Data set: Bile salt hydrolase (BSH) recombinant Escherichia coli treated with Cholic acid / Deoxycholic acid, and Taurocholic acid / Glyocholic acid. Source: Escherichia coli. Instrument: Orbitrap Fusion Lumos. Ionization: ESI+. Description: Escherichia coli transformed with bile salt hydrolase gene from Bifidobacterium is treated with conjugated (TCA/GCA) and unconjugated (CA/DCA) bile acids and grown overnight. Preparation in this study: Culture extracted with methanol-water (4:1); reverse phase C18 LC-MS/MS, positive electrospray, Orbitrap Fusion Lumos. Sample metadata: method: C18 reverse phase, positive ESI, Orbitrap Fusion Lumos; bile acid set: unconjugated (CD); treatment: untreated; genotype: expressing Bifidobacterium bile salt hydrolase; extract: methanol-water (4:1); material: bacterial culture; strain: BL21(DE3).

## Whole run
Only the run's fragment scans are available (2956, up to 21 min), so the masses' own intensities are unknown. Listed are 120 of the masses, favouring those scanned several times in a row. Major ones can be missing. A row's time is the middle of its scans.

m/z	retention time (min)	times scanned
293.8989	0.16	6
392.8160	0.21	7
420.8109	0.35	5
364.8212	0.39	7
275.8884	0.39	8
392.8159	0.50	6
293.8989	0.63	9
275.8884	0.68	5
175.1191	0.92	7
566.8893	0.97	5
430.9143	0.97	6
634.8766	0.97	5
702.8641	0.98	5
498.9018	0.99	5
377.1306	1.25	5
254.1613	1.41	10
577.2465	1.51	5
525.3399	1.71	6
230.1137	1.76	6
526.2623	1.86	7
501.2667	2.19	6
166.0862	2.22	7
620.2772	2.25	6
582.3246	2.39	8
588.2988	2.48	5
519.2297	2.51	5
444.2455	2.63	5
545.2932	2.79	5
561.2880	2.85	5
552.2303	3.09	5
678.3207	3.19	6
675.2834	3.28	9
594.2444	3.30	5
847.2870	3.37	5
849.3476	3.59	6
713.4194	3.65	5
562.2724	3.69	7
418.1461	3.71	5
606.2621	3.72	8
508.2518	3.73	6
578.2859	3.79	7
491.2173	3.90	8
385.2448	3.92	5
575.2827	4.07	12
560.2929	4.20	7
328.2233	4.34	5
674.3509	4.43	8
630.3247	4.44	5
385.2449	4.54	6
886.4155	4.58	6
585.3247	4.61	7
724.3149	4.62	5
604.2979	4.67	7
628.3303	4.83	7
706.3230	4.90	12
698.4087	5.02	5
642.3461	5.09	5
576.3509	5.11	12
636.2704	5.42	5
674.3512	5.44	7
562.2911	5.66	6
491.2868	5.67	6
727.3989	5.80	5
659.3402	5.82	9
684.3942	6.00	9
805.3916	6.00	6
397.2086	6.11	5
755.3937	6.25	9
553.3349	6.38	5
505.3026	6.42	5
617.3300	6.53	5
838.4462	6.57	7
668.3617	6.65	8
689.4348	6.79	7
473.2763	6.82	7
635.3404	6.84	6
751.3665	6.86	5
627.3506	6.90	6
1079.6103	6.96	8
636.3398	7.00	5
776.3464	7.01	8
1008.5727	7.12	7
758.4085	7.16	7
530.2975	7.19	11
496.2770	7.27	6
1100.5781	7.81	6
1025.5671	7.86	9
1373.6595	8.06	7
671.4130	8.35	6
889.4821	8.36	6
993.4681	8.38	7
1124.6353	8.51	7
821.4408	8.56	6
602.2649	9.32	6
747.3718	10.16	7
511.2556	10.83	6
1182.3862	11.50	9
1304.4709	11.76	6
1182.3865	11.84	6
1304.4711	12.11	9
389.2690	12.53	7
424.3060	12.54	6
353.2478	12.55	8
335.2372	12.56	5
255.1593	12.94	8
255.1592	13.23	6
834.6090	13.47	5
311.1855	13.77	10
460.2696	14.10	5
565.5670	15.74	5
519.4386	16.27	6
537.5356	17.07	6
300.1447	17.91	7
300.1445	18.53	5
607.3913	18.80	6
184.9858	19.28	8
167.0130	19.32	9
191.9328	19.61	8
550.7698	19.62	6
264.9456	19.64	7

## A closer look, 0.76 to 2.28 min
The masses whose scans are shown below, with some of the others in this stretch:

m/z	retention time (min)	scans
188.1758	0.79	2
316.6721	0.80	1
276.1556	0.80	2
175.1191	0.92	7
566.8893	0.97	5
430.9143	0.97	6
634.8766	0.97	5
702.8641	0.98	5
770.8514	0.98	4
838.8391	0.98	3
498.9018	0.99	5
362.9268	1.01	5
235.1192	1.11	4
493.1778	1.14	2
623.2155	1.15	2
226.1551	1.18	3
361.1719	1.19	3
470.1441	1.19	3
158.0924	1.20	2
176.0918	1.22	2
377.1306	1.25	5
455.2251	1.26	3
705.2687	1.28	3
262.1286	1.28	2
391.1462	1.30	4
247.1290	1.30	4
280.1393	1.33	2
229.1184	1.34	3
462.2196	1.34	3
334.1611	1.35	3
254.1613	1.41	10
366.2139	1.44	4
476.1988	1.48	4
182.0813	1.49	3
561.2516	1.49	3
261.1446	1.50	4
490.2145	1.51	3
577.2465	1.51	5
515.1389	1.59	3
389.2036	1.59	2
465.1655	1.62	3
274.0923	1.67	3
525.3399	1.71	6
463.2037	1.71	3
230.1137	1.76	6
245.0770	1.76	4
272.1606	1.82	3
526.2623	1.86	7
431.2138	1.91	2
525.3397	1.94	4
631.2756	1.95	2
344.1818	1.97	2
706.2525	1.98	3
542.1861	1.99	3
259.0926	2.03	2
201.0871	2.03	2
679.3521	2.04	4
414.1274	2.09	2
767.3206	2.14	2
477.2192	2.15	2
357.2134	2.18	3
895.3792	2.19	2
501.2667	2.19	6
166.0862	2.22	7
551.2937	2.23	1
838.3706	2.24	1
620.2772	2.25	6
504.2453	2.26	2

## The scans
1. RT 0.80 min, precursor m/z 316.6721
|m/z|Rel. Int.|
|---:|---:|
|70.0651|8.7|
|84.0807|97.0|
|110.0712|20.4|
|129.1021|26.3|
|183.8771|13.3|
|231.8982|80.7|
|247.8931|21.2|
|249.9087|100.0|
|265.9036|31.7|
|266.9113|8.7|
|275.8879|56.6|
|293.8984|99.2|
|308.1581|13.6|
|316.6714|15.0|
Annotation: Fragments with one fitting formula: 110.0712 C5H8N3+, 84.0807 C5H10N+, 70.0651 C4H8N+. Commonly read as 110.0712 (histidine immonium), 84.0807 (lysine or pipecolate immonium), though other structures fit.

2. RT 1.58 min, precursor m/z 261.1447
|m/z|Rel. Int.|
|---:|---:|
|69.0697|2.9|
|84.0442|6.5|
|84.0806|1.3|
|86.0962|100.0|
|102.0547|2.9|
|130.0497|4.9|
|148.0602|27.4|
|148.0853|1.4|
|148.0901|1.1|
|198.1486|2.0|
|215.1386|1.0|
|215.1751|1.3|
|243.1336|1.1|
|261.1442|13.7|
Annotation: Level 2: Leu-Glu | C11H20N2O5 | [M+H]+ | CC(C)CC(N)C(=O)NC(CCC(=O)O)C(=O)O The spectrum does not separate it from Isoleucylglutamate (CCC(C)C(N)C(=O)NC(CCC(=O)O)C(=O)O). Belongs to Organic acids and derivatives > Carboxylic acids and derivatives.
Annotated peaks:
69.0697 C5H9+ loss of C6H12N2O5
84.0442 C4H6NO+ loss of C7H15NO4
84.0806 C5H10N+ loss of C6H11NO5
86.0962 C5H12N+ loss of C6H9NO5
102.0547 C4H8NO2+ loss of C7H13NO3
130.0497 C5H8NO3+ loss of C6H13NO2
215.1386 C10H19N2O3+ loss of CH2O2
243.1336 C11H19N2O4+ loss of H2O
261.1442 C11H21N2O5+ precursor

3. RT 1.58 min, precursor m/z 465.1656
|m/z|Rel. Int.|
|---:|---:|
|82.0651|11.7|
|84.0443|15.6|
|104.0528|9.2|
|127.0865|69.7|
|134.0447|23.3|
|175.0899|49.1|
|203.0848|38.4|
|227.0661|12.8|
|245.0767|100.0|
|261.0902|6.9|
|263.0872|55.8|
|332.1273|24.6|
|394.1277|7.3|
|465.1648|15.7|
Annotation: C17H29N4O9S+; most likely C17H28N4O9S as [M+H]+. No structure assigned. Class: Polypeptides.
Annotated peaks:
82.0651 C5H8N+
84.0443 C4H6NO+
104.0528 C4H10NS+
127.0865 C6H11N2O+
134.0447 C4H8NO4+
175.0899 C7H15N2OS+
227.0661 C9H11N2O5+
245.0767 C9H13N2O6+
261.0902 C10H17N2O4S+
263.0872 C9H15N2O7+
332.1273 C13H22N3O5S+ loss of C4H7NO4
394.1277 C14H24N3O8S+ loss of C3H5NO
465.1648 C17H29N4O9S+ precursor
Possible structures for C17H28N4O9S [M+H]+ (probability):
CSCCC(NC(=O)C(C)N)C(=O)NC(CCC(=O)O)C(=O)NC(CC(=O)O)C(=O)O (in silico) 0.18
not listed 0.82

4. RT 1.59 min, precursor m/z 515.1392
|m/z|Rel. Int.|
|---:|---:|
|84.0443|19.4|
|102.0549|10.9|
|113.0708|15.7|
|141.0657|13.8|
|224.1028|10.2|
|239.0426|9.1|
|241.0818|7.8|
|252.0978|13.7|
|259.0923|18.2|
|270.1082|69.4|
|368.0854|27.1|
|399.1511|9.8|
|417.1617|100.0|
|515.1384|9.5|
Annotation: C16H28N4O13P+; most likely C16H27N4O13P as [M+H]+. No structure assigned. Class: Polypeptides.
Annotated peaks:
84.0443 C4H6NO+
102.0549 C4H8NO2+
113.0708 C5H9N2O+
141.0657 C6H9N2O2+
224.1028 C10H14N3O3+
239.0426 C6H12N2O6P+
241.0818 C10H13N2O5+
252.0978 C11H14N3O4+
259.0923 C10H15N2O6+
270.1082 C11H16N3O5+
368.0854 C11H19N3O9P+ loss of C5H9NO4
399.1511 C14H28N2O9P+ loss of C2N2O4
417.1617 C16H25N4O9+ loss of H3PO4
515.1384 C16H28N4O13P+ precursor

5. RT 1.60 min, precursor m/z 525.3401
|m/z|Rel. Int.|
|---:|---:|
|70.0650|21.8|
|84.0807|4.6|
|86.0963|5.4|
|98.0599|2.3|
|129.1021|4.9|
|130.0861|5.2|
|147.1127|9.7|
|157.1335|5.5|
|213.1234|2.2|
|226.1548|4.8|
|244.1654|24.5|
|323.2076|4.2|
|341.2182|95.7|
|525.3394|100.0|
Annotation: C25H45N6O6+; most likely C25H44N6O6 as [M+H]+. No structure assigned.
Annotated peaks:
70.0650 C4H8N+
84.0807 C5H10N+
86.0963 C5H12N+
129.1021 C6H13N2O+
130.0861 C6H12NO2+
147.1127 C6H15N2O2+
157.1335 C8H17N2O+
226.1548 C11H20N3O2+
244.1654 C11H22N3O3+
323.2076 C16H27N4O3+
341.2182 C16H29N4O4+ loss of C9H16N2O2
525.3394 C25H45N6O6+ precursor
Possible structures for C25H44N6O6 [M+H]+ (probability):
CCC(C)C(NC(=O)C(C)N)C(=O)N1CCCC1C(=O)N1CCCC1C(=O)NC(CCCCN)C(=O)O (in silico) 0.15
CC(C)CC(NC(=O)C(C)N)C(=O)N1CCCC1C(=O)N1CCCC1C(=O)NC(CCCCN)C(=O)O (in silico) 0.09
not listed 0.76

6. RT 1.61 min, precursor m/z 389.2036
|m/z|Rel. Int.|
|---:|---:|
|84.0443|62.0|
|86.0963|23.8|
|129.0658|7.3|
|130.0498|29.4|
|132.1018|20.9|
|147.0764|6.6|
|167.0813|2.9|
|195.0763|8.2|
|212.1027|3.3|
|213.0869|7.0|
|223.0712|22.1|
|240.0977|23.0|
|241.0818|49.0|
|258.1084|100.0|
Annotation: C16H29N4O7+; most likely C16H28N4O7 as [M+H]+. No structure assigned.
Annotated peaks:
84.0443 C4H6NO+
86.0963 C5H12N+
129.0658 C5H9N2O2+
130.0498 C5H8NO3+
132.1018 C6H14NO2+
147.0764 C5H11N2O3+
195.0763 C9H11N2O3+ loss of C7H18N2O4
213.0869 C9H13N2O4+ loss of C7H16N2O3
240.0977 C10H14N3O4+ loss of C6H15NO3
241.0818 C10H13N2O5+ loss of C6H16N2O2
258.1084 C10H16N3O5+ loss of C6H13NO2
Possible structures for C16H28N4O7 [M+H]+ (probability):
Glu-Gln-Leu, CC(C)CC(NC(=O)C(CCC(N)=O)NC(=O)C(N)CCC(=O)O)C(=O)O 0.13
not listed 0.87

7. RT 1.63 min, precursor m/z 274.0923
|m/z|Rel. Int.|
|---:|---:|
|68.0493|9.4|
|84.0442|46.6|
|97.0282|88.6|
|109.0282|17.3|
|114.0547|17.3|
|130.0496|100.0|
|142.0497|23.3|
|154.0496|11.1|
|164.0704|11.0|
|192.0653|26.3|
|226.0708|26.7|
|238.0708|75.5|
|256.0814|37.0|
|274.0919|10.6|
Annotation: Ion formula C11H16NO7+; adduct and structure open. Class: Carboxylic acids and derivatives.
Annotated peaks:
68.0493 C4H6N+
84.0442 C4H6NO+ loss of C7H10O6
97.0282 C5H5O2+ loss of C6H11NO5
109.0282 C6H5O2+ loss of C5H11NO5
114.0547 C5H8NO2+ loss of C6H8O5
130.0496 C5H8NO3+ loss of C6H8O4
142.0497 C6H8NO3+ loss of C5H8O4
154.0496 C7H8NO3+ loss of C4H8O4
164.0704 C9H10NO2+ loss of C2H6O5
192.0653 C10H10NO3+
226.0708 C10H12NO5+ loss of CH4O2
238.0708 C11H12NO5+ loss of 2 H2O
256.0814 C11H14NO6+ loss of H2O
274.0919 C11H16NO7+ precursor

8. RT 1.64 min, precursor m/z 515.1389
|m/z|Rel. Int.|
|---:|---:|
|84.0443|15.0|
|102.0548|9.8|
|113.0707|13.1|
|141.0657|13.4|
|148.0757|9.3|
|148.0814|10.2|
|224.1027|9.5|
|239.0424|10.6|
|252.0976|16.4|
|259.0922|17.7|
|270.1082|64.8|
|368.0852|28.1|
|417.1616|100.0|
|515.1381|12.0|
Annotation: C16H28N4O13P+; most likely C16H27N4O13P as [M+H]+. No structure assigned. Class: Polypeptides.
Annotated peaks:
84.0443 C4H6NO+
102.0548 C4H8NO2+
113.0707 C5H9N2O+
141.0657 C6H9N2O2+
224.1027 C10H14N3O3+
239.0424 C6H12N2O6P+
252.0976 C11H14N3O4+
259.0922 C10H15N2O6+
270.1082 C11H16N3O5+
368.0852 C11H19N3O9P+ loss of C5H9NO4
417.1616 C16H25N4O9+ loss of H3PO4
515.1381 C16H28N4O13P+ precursor

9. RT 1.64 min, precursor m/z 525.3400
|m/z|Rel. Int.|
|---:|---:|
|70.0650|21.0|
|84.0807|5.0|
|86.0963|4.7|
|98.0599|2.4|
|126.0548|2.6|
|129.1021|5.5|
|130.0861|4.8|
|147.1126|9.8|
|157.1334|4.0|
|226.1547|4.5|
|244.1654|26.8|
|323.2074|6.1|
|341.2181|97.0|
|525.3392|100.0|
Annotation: C25H45N6O6+; most likely C25H44N6O6 as [M+H]+. No structure assigned. Class: Polypeptides.
Annotated peaks:
70.0650 C4H8N+
84.0807 C5H10N+
86.0963 C5H12N+
129.1021 C6H13N2O+
130.0861 C6H12NO2+
147.1126 C6H15N2O2+
157.1334 C8H17N2O+
226.1547 C11H20N3O2+
244.1654 C11H22N3O3+
323.2074 C16H27N4O3+
341.2181 C16H29N4O4+ loss of C9H16N2O2
525.3392 C25H45N6O6+ precursor
Possible structures for C25H44N6O6 [M+H]+ (probability):
CCC(C)C(NC(=O)C(C)N)C(=O)N1CCCC1C(=O)N1CCCC1C(=O)NC(CCCCN)C(=O)O (in silico) 0.15
CC(C)CC(NC(=O)C(C)N)C(=O)N1CCCC1C(=O)N1CCCC1C(=O)NC(CCCCN)C(=O)O (in silico) 0.09
not listed 0.76

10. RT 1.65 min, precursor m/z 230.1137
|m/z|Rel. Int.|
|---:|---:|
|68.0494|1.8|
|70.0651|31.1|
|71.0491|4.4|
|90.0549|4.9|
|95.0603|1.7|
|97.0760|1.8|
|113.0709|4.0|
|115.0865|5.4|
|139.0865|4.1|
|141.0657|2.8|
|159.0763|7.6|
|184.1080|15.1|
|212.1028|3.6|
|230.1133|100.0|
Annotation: Ion formula C9H16N3O4+; adduct and structure open.
Annotated peaks:
68.0494 C4H6N+ loss of C5H10N2O4
70.0651 C4H8N+ loss of C5H8N2O4
71.0491 C4H7O+ loss of C5H9N3O3
90.0549 C3H8NO2+ loss of C6H8N2O2
95.0603 C5H7N2+ loss of C4H9NO4
97.0760 C5H9N2+ loss of C4H7NO4
113.0709 C5H9N2O+ loss of C4H7NO3
115.0865 C5H11N2O+ loss of C4H5NO3
139.0865 C7H11N2O+ loss of C2H5NO3
141.0657 C6H9N2O2+ loss of C3H7NO2
159.0763 C6H11N2O3+ loss of C3H5NO
184.1080 C8H14N3O2+ loss of CH2O2
212.1028 C9H14N3O3+ loss of H2O
230.1133 C9H16N3O4+ precursor

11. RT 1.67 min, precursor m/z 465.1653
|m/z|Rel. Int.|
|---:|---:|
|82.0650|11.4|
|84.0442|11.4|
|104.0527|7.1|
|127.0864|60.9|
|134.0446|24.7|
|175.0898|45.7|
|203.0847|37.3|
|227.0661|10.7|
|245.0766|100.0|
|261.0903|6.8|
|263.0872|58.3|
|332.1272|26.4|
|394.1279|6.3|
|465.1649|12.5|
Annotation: C17H29N4O9S+; most likely C17H28N4O9S as [M+H]+. No structure assigned.
Annotated peaks:
82.0650 C5H8N+
84.0442 C4H6NO+
104.0527 C4H10NS+
127.0864 C6H11N2O+
134.0446 C4H8NO4+
175.0898 C7H15N2OS+
227.0661 C9H11N2O5+
245.0766 C9H13N2O6+
261.0903 C10H17N2O4S+
263.0872 C9H15N2O7+
332.1272 C13H22N3O5S+ loss of C4H7NO4
394.1279 C14H24N3O8S+ loss of C3H5NO
465.1649 C17H29N4O9S+ precursor
Possible structures for C17H28N4O9S [M+H]+ (probability):
CSCCC(NC(=O)C(C)N)C(=O)NC(CCC(=O)O)C(=O)NC(CC(=O)O)C(=O)O (in silico) 0.18
not listed 0.82

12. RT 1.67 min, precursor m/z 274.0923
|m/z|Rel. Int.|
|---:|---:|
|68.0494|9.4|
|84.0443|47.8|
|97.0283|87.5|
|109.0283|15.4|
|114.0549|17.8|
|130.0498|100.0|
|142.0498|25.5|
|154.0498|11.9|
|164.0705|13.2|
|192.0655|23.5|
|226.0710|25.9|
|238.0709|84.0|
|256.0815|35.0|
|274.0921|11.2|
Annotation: Ion formula C11H16NO7+; adduct and structure open. Class: Carboxylic acids and derivatives.
Annotated peaks:
68.0494 C4H6N+
84.0443 C4H6NO+ loss of C7H10O6
97.0283 C5H5O2+ loss of C6H11NO5
109.0283 C6H5O2+ loss of C5H11NO5
114.0549 C5H8NO2+ loss of C6H8O5
130.0498 C5H8NO3+ loss of C6H8O4
142.0498 C6H8NO3+ loss of C5H8O4
154.0498 C7H8NO3+ loss of C4H8O4
164.0705 C9H10NO2+ loss of C2H6O5
192.0655 C10H10NO3+
226.0710 C10H12NO5+ loss of CH4O2
238.0709 C11H12NO5+ loss of 2 H2O
256.0815 C11H14NO6+ loss of H2O
274.0921 C11H16NO7+ precursor

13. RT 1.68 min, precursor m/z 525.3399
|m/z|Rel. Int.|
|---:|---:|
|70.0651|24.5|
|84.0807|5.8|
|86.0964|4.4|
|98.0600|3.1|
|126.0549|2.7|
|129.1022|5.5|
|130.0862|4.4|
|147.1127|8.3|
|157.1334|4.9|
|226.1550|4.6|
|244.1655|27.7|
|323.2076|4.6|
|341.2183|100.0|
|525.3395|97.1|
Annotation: C25H45N6O6+; most likely C25H44N6O6 as [M+H]+. No structure assigned. Class: Polypeptides.
Annotated peaks:
70.0651 C4H8N+
84.0807 C5H10N+
86.0964 C5H12N+
129.1022 C6H13N2O+
130.0862 C6H12NO2+
147.1127 C6H15N2O2+
157.1334 C8H17N2O+
226.1550 C11H20N3O2+
244.1655 C11H22N3O3+
323.2076 C16H27N4O3+
341.2183 C16H29N4O4+ loss of C9H16N2O2
525.3395 C25H45N6O6+ precursor
Possible structures for C25H44N6O6 [M+H]+ (probability):
CCC(C)C(NC(=O)C(C)N)C(=O)N1CCCC1C(=O)N1CCCC1C(=O)NC(CCCCN)C(=O)O (in silico) 0.15
CC(C)CC(NC(=O)C(C)N)C(=O)N1CCCC1C(=O)N1CCCC1C(=O)NC(CCCCN)C(=O)O (in silico) 0.09
not listed 0.76

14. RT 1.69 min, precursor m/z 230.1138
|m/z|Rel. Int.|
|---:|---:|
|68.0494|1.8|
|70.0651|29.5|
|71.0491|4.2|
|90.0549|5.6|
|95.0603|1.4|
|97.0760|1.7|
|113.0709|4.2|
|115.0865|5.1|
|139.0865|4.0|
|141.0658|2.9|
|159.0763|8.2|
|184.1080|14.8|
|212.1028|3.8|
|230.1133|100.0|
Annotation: Ion formula C9H16N3O4+; adduct and structure open. Class: Carboxylic acids and derivatives.
Annotated peaks:
68.0494 C4H6N+ loss of C5H10N2O4
70.0651 C4H8N+ loss of C5H8N2O4
71.0491 C4H7O+ loss of C5H9N3O3
90.0549 C3H8NO2+ loss of C6H8N2O2
95.0603 C5H7N2+ loss of C4H9NO4
97.0760 C5H9N2+ loss of C4H7NO4
113.0709 C5H9N2O+ loss of C4H7NO3
115.0865 C5H11N2O+ loss of C4H5NO3
139.0865 C7H11N2O+ loss of C2H5NO3
141.0658 C6H9N2O2+ loss of C3H7NO2
159.0763 C6H11N2O3+ loss of C3H5NO
184.1080 C8H14N3O2+ loss of CH2O2
212.1028 C9H14N3O3+ loss of H2O
230.1133 C9H16N3O4+ precursor

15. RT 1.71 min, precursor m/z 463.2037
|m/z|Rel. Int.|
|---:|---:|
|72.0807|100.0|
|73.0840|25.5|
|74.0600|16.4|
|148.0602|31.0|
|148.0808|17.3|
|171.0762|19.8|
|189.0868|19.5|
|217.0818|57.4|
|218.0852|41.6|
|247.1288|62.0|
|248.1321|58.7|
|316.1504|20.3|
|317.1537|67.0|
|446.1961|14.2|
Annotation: C18H31N4O10+; most likely C18H30N4O10 as [M+H]+. No structure assigned.
Annotated peaks:
72.0807 C4H10N+
74.0600 C3H8NO+
171.0762 C7H11N2O3+
189.0868 C7H13N2O4+
217.0818 C8H13N2O5+
247.1288 C10H19N2O5+
316.1504 C13H22N3O6+ loss of C5H9NO4

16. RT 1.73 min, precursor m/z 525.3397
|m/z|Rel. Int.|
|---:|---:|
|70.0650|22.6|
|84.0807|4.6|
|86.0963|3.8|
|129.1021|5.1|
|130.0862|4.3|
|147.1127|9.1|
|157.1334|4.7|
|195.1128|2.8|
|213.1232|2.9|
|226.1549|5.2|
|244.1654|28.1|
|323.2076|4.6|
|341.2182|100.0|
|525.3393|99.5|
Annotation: C25H45N6O6+; most likely C25H44N6O6 as [M+H]+. No structure assigned. Class: Polypeptides.
Annotated peaks:
70.0650 C4H8N+
84.0807 C5H10N+
129.1021 C6H13N2O+
130.0862 C6H12NO2+
147.1127 C6H15N2O2+
157.1334 C8H17N2O+
226.1549 C11H20N3O2+
244.1654 C11H22N3O3+
323.2076 C16H27N4O3+
341.2182 C16H29N4O4+ loss of C9H16N2O2
525.3393 C25H45N6O6+ precursor
Possible structures for C25H44N6O6 [M+H]+ (probability):
CCC(C)C(NC(=O)C(C)N)C(=O)N1CCCC1C(=O)N1CCCC1C(=O)NC(CCCCN)C(=O)O (in silico) 0.15
CC(C)CC(NC(=O)C(C)N)C(=O)N1CCCC1C(=O)N1CCCC1C(=O)NC(CCCCN)C(=O)O (in silico) 0.09
not listed 0.76

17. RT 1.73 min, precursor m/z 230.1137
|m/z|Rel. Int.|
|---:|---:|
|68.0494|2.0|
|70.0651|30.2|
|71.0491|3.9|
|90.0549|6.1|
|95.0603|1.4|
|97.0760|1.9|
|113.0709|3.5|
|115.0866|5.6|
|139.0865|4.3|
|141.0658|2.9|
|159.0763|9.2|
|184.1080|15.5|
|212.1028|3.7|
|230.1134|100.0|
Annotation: Ion formula C9H16N3O4+; adduct and structure open.
Annotated peaks:
68.0494 C4H6N+ loss of C5H10N2O4
70.0651 C4H8N+ loss of C5H8N2O4
71.0491 C4H7O+ loss of C5H9N3O3
90.0549 C3H8NO2+ loss of C6H8N2O2
95.0603 C5H7N2+ loss of C4H9NO4
97.0760 C5H9N2+ loss of C4H7NO4
113.0709 C5H9N2O+ loss of C4H7NO3
115.0866 C5H11N2O+ loss of C4H5NO3
139.0865 C7H11N2O+ loss of C2H5NO3
141.0658 C6H9N2O2+ loss of C3H7NO2
159.0763 C6H11N2O3+ loss of C3H5NO
184.1080 C8H14N3O2+ loss of CH2O2
212.1028 C9H14N3O3+ loss of H2O
230.1134 C9H16N3O4+ precursor

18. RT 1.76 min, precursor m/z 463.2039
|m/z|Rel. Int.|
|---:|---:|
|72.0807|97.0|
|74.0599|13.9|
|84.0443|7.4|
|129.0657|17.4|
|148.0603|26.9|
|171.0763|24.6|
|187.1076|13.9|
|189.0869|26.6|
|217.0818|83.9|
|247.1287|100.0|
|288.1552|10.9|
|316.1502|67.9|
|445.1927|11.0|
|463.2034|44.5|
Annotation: C18H31N4O10+; most likely C18H30N4O10 as [M+H]+. No structure assigned. Class: Polypeptides.
Annotated peaks:
72.0807 C4H10N+
74.0599 C3H8NO+
84.0443 C4H6NO+
129.0657 C5H9N2O2+
171.0763 C7H11N2O3+
187.1076 C8H15N2O3+
189.0869 C7H13N2O4+
217.0818 C8H13N2O5+
247.1287 C10H19N2O5+
288.1552 C12H22N3O5+ loss of C6H9NO5
316.1502 C13H22N3O6+ loss of C5H9NO4
445.1927 C18H29N4O9+ loss of H2O
463.2034 C18H31N4O10+ precursor
Possible structures for C18H30N4O10 [M+H]+ (probability):
CC(C)C(NC(=O)C(CC(=O)O)NC(=O)C(N)C(C)O)C(=O)NC(CCC(=O)O)C(=O)O (in silico) 0.21
not listed 0.79

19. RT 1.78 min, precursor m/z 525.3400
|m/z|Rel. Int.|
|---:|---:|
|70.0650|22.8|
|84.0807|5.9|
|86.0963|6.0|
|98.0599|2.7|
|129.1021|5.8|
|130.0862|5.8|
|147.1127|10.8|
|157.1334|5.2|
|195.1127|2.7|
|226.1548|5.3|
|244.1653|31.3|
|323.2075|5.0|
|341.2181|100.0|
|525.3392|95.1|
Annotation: C25H45N6O6+; most likely C25H44N6O6 as [M+H]+. No structure assigned. Class: Polypeptides.
Annotated peaks:
70.0650 C4H8N+
84.0807 C5H10N+
86.0963 C5H12N+
129.1021 C6H13N2O+
130.0862 C6H12NO2+
147.1127 C6H15N2O2+
157.1334 C8H17N2O+
226.1548 C11H20N3O2+
244.1653 C11H22N3O3+
323.2075 C16H27N4O3+
341.2181 C16H29N4O4+ loss of C9H16N2O2
525.3392 C25H45N6O6+ precursor
Possible structures for C25H44N6O6 [M+H]+ (probability):
CCC(C)C(NC(=O)C(C)N)C(=O)N1CCCC1C(=O)N1CCCC1C(=O)NC(CCCCN)C(=O)O (in silico) 0.15
CC(C)CC(NC(=O)C(C)N)C(=O)N1CCCC1C(=O)N1CCCC1C(=O)NC(CCCCN)C(=O)O (in silico) 0.09
not listed 0.76

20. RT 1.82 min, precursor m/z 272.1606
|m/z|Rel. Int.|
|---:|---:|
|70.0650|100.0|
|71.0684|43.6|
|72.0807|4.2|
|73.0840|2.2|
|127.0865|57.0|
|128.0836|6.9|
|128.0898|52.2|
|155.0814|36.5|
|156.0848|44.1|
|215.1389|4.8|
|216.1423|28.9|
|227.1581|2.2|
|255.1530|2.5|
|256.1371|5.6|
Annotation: Ion formula C12H22N3O4+; adduct and structure open. Class: Polypeptides. Possibly formed in the source.
Annotated peaks:
70.0650 C4H8N+
72.0807 C4H10N+
127.0865 C6H11N2O+ loss of C6H11NO3
155.0814 C7H11N2O2+ loss of C5H11NO2
215.1389 C10H19N2O3+ loss of C2H3NO

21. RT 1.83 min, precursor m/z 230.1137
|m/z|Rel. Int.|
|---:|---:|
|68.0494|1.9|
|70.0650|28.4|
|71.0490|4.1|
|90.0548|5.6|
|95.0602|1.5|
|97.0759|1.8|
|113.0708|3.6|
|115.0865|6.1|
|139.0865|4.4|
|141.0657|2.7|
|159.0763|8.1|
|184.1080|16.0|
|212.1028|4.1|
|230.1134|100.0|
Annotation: Ion formula C9H16N3O4+; adduct and structure open. Possibly formed in the source.
Annotated peaks:
68.0494 C4H6N+ loss of C5H10N2O4
70.0650 C4H8N+ loss of C5H8N2O4
71.0490 C4H7O+ loss of C5H9N3O3
90.0548 C3H8NO2+ loss of C6H8N2O2
95.0602 C5H7N2+ loss of C4H9NO4
97.0759 C5H9N2+ loss of C4H7NO4
113.0708 C5H9N2O+ loss of C4H7NO3
115.0865 C5H11N2O+ loss of C4H5NO3
139.0865 C7H11N2O+ loss of C2H5NO3
141.0657 C6H9N2O2+ loss of C3H7NO2
159.0763 C6H11N2O3+ loss of C3H5NO
184.1080 C8H14N3O2+ loss of CH2O2
212.1028 C9H14N3O3+ loss of H2O
230.1134 C9H16N3O4+ precursor

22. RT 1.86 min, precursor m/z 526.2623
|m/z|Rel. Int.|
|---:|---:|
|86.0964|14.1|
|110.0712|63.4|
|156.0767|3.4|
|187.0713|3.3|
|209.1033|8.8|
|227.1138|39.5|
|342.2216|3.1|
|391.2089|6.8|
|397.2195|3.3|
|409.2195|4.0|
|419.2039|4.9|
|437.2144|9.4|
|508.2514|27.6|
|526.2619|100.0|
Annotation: C22H36N7O8+; most likely C22H35N7O8 as [M+H]+. No structure assigned. Class: Polypeptides.
Annotated peaks:
86.0964 C5H12N+
110.0712 C5H8N3+
156.0767 C6H10N3O2+
187.0713 C7H11N2O4+
209.1033 C9H13N4O2+
227.1138 C9H15N4O3+
391.2089 C18H27N6O4+ loss of C4H9NO4
397.2195 C17H29N6O5+ loss of C5H7NO3
409.2195 C18H29N6O5+ loss of C4H7NO3
419.2039 C19H27N6O5+ loss of C3H9NO3
437.2144 C19H29N6O6+ loss of C3H7NO2
508.2514 C22H34N7O7+ loss of H2O
526.2619 C22H36N7O8+ precursor
Possible structures for C22H35N7O8 [M+H]+ (probability):
CCC(C)C(NC(=O)CNC(=O)C(N)CCC(=O)O)C(=O)NC(Cc1cnc[nH]1)C(=O)NC(C)C(=O)O (in silico) 0.14
CC(C)CC(NC(=O)CNC(=O)C(N)CCC(=O)O)C(=O)NC(Cc1cnc[nH]1)C(=O)NC(C)C(=O)O 0.08
not listed 0.78

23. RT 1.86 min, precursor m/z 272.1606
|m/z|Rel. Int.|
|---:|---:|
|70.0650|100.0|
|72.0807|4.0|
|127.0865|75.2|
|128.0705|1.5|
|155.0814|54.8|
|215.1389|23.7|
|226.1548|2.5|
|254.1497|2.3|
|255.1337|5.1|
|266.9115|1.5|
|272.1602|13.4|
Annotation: Ion formula C12H22N3O4+; adduct and structure open. Class: Polypeptides. Possibly formed in the source.
Annotated peaks:
70.0650 C4H8N+
127.0865 C6H11N2O+ loss of C6H11NO3
155.0814 C7H11N2O2+ loss of C5H11NO2
215.1389 C10H19N2O3+ loss of C2H3NO
255.1337 C12H19N2O4+ loss of NH3
272.1602 C12H22N3O4+ precursor

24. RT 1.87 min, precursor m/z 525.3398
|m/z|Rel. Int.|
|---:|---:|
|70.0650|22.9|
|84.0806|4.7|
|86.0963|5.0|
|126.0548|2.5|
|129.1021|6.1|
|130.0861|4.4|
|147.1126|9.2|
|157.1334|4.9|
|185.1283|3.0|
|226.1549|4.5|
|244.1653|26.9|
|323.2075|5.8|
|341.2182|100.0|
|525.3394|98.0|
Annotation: C25H45N6O6+; most likely C25H44N6O6 as [M+H]+. No structure assigned. Class: Polypeptides.
Annotated peaks:
70.0650 C4H8N+
84.0806 C5H10N+
86.0963 C5H12N+
129.1021 C6H13N2O+
130.0861 C6H12NO2+
147.1126 C6H15N2O2+
157.1334 C8H17N2O+
226.1549 C11H20N3O2+
244.1653 C11H22N3O3+
323.2075 C16H27N4O3+
341.2182 C16H29N4O4+ loss of C9H16N2O2
525.3394 C25H45N6O6+ precursor
Possible structures for C25H44N6O6 [M+H]+ (probability):
CCC(C)C(NC(=O)C(C)N)C(=O)N1CCCC1C(=O)N1CCCC1C(=O)NC(CCCCN)C(=O)O (in silico) 0.15
CC(C)CC(NC(=O)C(C)N)C(=O)N1CCCC1C(=O)N1CCCC1C(=O)NC(CCCCN)C(=O)O (in silico) 0.09
not listed 0.76

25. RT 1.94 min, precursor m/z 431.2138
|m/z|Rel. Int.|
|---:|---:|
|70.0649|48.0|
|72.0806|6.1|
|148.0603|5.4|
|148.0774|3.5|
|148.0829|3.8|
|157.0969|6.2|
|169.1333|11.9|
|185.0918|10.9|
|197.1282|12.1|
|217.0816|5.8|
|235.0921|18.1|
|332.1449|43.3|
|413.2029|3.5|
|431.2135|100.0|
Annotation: C18H31N4O8+; most likely C18H30N4O8 as [M+H]+. No structure assigned. Class: Polypeptides.
Annotated peaks:
70.0649 C4H8N+
72.0806 C4H10N+
157.0969 C7H13N2O2+
169.1333 C9H17N2O+
185.0918 C8H13N2O3+
197.1282 C10H17N2O2+
217.0816 C8H13N2O5+
235.0921 C8H15N2O6+ loss of C10H16N2O2
332.1449 C13H22N3O7+ loss of C5H9NO
413.2029 C18H29N4O7+ loss of H2O
431.2135 C18H31N4O8+ precursor
Possible structures for C18H30N4O8 [M+H]+ (probability):
CC(C)C(N)C(=O)N1CCCC1C(=O)NC(CO)C(=O)NC(CCC(=O)O)C(=O)O (in silico) 0.20
not listed 0.80

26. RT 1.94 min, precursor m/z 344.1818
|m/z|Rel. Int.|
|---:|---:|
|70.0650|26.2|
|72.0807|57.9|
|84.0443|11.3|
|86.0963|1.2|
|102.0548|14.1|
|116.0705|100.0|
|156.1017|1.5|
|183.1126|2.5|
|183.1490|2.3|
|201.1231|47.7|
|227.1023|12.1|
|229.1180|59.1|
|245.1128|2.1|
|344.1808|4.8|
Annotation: C15H26N3O6+; most likely C15H25N3O6 as [M+H]+. No structure assigned. Class: Carboxylic acids and derivatives.
Annotated peaks:
70.0650 C4H8N+
72.0807 C4H10N+
84.0443 C4H6NO+
102.0548 C4H8NO2+
116.0705 C5H10NO2+
201.1231 C9H17N2O3+ loss of C6H9NO3
227.1023 C10H15N2O4+ loss of C5H11NO2
229.1180 C10H17N2O4+ loss of C5H9NO2
344.1808 C15H26N3O6+ precursor
Possible structures for C15H25N3O6 [M+H]+ (probability):
Val-Glu-Pro, CC(C)C(N)C(=O)NC(CCC(=O)O)C(=O)N1CCCC1C(=O)O 0.38
Glu-Val-Pro, CC(C)C(NC(=O)C(N)CCC(=O)O)C(=O)N1CCCC1C(=O)O 0.11
not listed 0.51

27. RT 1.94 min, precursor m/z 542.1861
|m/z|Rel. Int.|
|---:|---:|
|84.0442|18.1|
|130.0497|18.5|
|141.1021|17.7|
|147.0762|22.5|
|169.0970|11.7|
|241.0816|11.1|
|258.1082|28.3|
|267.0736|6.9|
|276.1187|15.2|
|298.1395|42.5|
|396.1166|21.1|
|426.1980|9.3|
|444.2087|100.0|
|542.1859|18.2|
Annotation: C18H33N5O12P+; most likely C18H32N5O12P as [M+H]+. No structure assigned.
Annotated peaks:
84.0442 C4H6NO+
130.0497 C5H8NO3+
141.1021 C7H13N2O+
147.0762 C5H11N2O3+
169.0970 C8H13N2O2+
241.0816 C10H13N2O5+
258.1082 C10H16N3O5+
267.0736 C8H16N2O6P+
276.1187 C10H18N3O6+
298.1395 C13H20N3O5+
396.1166 C13H23N3O9P+ loss of C5H10N2O3
444.2087 C18H30N5O8+ loss of H3PO4
542.1859 C18H33N5O12P+ precursor

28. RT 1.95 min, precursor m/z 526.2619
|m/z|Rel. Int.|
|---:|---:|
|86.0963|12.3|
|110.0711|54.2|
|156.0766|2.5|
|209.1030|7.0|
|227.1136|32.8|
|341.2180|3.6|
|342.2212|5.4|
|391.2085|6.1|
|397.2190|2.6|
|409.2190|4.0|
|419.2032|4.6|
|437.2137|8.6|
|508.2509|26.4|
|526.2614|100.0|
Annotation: C22H36N7O8+; most likely C22H35N7O8 as [M+H]+. No structure assigned. Class: Polypeptides.
Annotated peaks:
86.0963 C5H12N+
110.0711 C5H8N3+
156.0766 C6H10N3O2+
209.1030 C9H13N4O2+
227.1136 C9H15N4O3+
341.2180 C16H29N4O4+ loss of C6H7N3O4
391.2085 C18H27N6O4+ loss of C4H9NO4
397.2190 C17H29N6O5+ loss of C5H7NO3
409.2190 C18H29N6O5+ loss of C4H7NO3
419.2032 C19H27N6O5+ loss of C3H9NO3
437.2137 C19H29N6O6+ loss of C3H7NO2
508.2509 C22H34N7O7+ loss of H2O
526.2614 C22H36N7O8+ precursor
Possible structures for C22H35N7O8 [M+H]+ (probability):
CCC(C)C(NC(=O)CNC(=O)C(N)CCC(=O)O)C(=O)NC(Cc1cnc[nH]1)C(=O)NC(C)C(=O)O (in silico) 0.14
CC(C)CC(NC(=O)CNC(=O)C(N)CCC(=O)O)C(=O)NC(Cc1cnc[nH]1)C(=O)NC(C)C(=O)O 0.08
not listed 0.78

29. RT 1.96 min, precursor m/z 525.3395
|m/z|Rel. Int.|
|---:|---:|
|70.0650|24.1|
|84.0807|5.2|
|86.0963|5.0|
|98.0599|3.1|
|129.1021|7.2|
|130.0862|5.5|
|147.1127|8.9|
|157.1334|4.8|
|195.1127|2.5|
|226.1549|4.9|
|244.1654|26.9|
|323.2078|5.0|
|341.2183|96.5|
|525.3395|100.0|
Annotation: C25H45N6O6+; most likely C25H44N6O6 as [M+H]+. No structure assigned. Class: Polypeptides.
Annotated peaks:
70.0650 C4H8N+
84.0807 C5H10N+
86.0963 C5H12N+
129.1021 C6H13N2O+
130.0862 C6H12NO2+
147.1127 C6H15N2O2+
157.1334 C8H17N2O+
226.1549 C11H20N3O2+
244.1654 C11H22N3O3+
323.2078 C16H27N4O3+
341.2183 C16H29N4O4+ loss of C9H16N2O2
525.3395 C25H45N6O6+ precursor
Possible structures for C25H44N6O6 [M+H]+ (probability):
CCC(C)C(NC(=O)C(C)N)C(=O)N1CCCC1C(=O)N1CCCC1C(=O)NC(CCCCN)C(=O)O (in silico) 0.15
CC(C)CC(NC(=O)C(C)N)C(=O)N1CCCC1C(=O)N1CCCC1C(=O)NC(CCCCN)C(=O)O (in silico) 0.09
not listed 0.76

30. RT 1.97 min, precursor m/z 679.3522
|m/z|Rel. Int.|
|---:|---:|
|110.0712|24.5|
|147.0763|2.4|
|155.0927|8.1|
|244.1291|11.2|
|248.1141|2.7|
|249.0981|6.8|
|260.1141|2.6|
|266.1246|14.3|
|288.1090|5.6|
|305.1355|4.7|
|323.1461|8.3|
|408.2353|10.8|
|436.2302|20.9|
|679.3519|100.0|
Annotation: C29H47N10O9+; most likely C29H46N10O9 as [M+H]+. No structure assigned. Class: Polypeptides.
Annotated peaks:
110.0712 C5H8N3+
147.0763 C5H11N2O3+
155.0927 C6H11N4O+
244.1291 C10H18N3O4+
248.1141 C11H14N5O2+
249.0981 C11H13N4O3+
260.1141 C12H14N5O2+
266.1246 C11H16N5O3+
288.1090 C13H14N5O3+
305.1355 C13H17N6O3+
323.1461 C13H19N6O4+
408.2353 C18H30N7O4+
436.2302 C19H30N7O5+
679.3519 C29H47N10O9+ precursor
Possible structures for C29H46N10O9 [M+H]+ (probability):
CC(C)CC(NC(=O)CNC(=O)C(CCC(N)=O)NC(=O)C(N)Cc1cnc[nH]1)C(=O)N1CCCC1C(=O)NC(CCC(N)=O)C(=O)O 0.46
CCC(C)C(NC(=O)CNC(=O)C(CCC(N)=O)NC(=O)C(N)Cc1cnc[nH]1)C(=O)N1CCCC1C(=O)NC(CCC(N)=O)C(=O)O (in silico) 0.05
not listed 0.49

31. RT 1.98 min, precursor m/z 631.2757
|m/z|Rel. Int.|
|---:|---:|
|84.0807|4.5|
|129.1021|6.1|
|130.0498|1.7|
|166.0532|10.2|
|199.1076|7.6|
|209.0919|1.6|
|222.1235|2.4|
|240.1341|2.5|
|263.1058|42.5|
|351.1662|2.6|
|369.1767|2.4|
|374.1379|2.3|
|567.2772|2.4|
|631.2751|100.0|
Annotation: C26H43N6O10S+; most likely C26H42N6O10S as [M+H]+. No structure assigned.
Annotated peaks:
84.0807 C5H10N+
129.1021 C6H13N2O+
166.0532 C5H12NO3S+
199.1076 C9H15N2O3+
222.1235 C11H16N3O2+
240.1341 C11H18N3O3+
351.1662 C16H23N4O5+
369.1767 C16H25N4O6+
567.2772 C25H39N6O9+ loss of CH4OS
631.2751 C26H43N6O10S+ precursor
Possible structures for C26H42N6O10S [M+H]+ (probability):
CS(=O)CCC(NC(=O)C1CCCN1C(=O)C(CCC(=O)O)NC(=O)C(CCCCN)NC(=O)C1CCC(=O)N1)C(=O)O (in silico) 0.21
not listed 0.79

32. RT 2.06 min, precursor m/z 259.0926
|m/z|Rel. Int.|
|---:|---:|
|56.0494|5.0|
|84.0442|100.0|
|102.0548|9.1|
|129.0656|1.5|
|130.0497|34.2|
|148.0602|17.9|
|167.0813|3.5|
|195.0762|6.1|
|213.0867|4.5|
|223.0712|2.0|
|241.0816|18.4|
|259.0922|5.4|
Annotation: Tentatively Glu-glu, NC(CCC(=O)O)C(=O)NC(CCC(=O)O)C(=O)O or a related isomer (C10H16N2O7, [M+H-H2O]+). Class: Carboxylic acids and derivatives.
Annotated peaks:
56.0494 C3H6N+
84.0442 C4H6NO+ loss of C6H9NO5
102.0548 C4H8NO2+ loss of C6H7NO4
130.0497 C5H8NO3+ loss of C5H7NO3
195.0762 C9H11N2O3+ loss of CH2O2 + H2O
213.0867 C9H13N2O4+ loss of CH2O2
241.0816 C10H13N2O5+ loss of H2O
259.0922 C10H15N2O6+ precursor

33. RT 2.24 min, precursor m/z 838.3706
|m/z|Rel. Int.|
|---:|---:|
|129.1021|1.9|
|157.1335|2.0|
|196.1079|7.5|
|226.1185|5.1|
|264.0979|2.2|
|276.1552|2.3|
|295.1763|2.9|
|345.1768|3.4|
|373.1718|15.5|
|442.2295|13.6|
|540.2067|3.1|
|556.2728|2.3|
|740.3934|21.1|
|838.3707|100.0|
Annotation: Neutral losses: H3PO4 to 740.3934. Fragments with one fitting formula: 157.1335 C8H17N2O+, 129.1021 C6H13N2O+.

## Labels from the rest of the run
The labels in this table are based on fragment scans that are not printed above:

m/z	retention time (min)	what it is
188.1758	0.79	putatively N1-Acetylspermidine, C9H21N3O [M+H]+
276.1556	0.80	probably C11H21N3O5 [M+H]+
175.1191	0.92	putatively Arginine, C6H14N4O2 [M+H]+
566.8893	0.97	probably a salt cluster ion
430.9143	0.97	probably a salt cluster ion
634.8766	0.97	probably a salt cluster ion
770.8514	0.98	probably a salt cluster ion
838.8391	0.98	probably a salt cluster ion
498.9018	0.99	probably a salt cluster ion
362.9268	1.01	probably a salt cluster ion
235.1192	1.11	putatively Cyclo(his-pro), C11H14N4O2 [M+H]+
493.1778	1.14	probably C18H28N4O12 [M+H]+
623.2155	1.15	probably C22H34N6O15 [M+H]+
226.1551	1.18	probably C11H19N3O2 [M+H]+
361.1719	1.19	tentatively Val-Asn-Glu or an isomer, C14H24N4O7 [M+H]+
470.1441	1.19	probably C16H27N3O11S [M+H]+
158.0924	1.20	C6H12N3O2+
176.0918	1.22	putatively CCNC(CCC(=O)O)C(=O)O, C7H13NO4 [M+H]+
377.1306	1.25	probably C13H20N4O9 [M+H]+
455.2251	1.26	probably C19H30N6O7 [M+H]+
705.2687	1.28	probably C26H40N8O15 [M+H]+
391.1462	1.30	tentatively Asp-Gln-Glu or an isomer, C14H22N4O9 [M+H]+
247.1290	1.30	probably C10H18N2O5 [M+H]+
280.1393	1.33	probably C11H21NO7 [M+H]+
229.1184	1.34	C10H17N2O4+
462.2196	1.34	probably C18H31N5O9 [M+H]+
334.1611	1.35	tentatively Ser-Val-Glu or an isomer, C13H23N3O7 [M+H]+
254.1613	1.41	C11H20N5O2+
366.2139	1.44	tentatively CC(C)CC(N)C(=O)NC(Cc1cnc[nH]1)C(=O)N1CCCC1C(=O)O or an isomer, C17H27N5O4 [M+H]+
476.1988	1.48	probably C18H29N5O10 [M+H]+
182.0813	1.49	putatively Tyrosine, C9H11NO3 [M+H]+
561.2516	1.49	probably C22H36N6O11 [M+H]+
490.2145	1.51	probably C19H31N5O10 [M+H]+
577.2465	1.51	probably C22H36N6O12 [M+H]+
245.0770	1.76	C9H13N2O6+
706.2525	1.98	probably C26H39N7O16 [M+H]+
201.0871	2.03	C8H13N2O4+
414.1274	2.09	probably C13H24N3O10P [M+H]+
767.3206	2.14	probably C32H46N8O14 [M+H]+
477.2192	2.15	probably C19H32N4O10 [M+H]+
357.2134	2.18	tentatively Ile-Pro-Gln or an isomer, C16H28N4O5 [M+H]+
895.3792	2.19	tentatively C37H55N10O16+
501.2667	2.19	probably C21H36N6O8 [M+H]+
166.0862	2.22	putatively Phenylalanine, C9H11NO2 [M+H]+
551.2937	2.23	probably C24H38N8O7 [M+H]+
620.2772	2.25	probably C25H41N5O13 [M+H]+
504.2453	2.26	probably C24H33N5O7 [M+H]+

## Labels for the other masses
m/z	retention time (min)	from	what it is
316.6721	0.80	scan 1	unknown
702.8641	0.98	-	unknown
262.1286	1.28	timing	probably [M+H-H2O]+ of the molecule that gives 280.1393 (C11H21NO7)
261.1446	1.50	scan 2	putatively Leu-Glu or an isomer, C11H20N2O5 [M+H]+
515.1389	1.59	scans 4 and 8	probably C16H27N4O13P [M+H]+
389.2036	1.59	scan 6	probably C16H28N4O7 [M+H]+
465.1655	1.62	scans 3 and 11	probably C17H28N4O9S [M+H]+
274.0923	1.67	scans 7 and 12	C11H16NO7+
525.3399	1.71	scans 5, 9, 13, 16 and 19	probably C25H44N6O6 [M+H]+
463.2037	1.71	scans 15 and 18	probably C18H30N4O10 [M+H]+
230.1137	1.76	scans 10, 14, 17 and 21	C9H16N3O4+
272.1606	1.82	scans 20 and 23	C12H22N3O4+
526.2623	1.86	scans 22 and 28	probably C22H35N7O8 [M+H]+
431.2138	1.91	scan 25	probably C18H30N4O8 [M+H]+
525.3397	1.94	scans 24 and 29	probably C25H44N6O6 [M+H]+
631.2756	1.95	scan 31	probably C26H42N6O10S [M+H]+
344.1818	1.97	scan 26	probably C15H25N3O6 [M+H]+
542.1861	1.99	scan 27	probably C18H32N5O12P [M+H]+
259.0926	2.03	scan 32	tentatively Glu-glu or an isomer, C10H16N2O7 [M+H-H2O]+
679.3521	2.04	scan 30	probably C29H46N10O9 [M+H]+
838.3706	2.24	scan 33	unknown

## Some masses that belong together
- At 1.33 min, 2 masses probably come from one molecule, C11H21NO7: 280.1393 [M+H]+ and 262.1286 [M+H-H2O]+.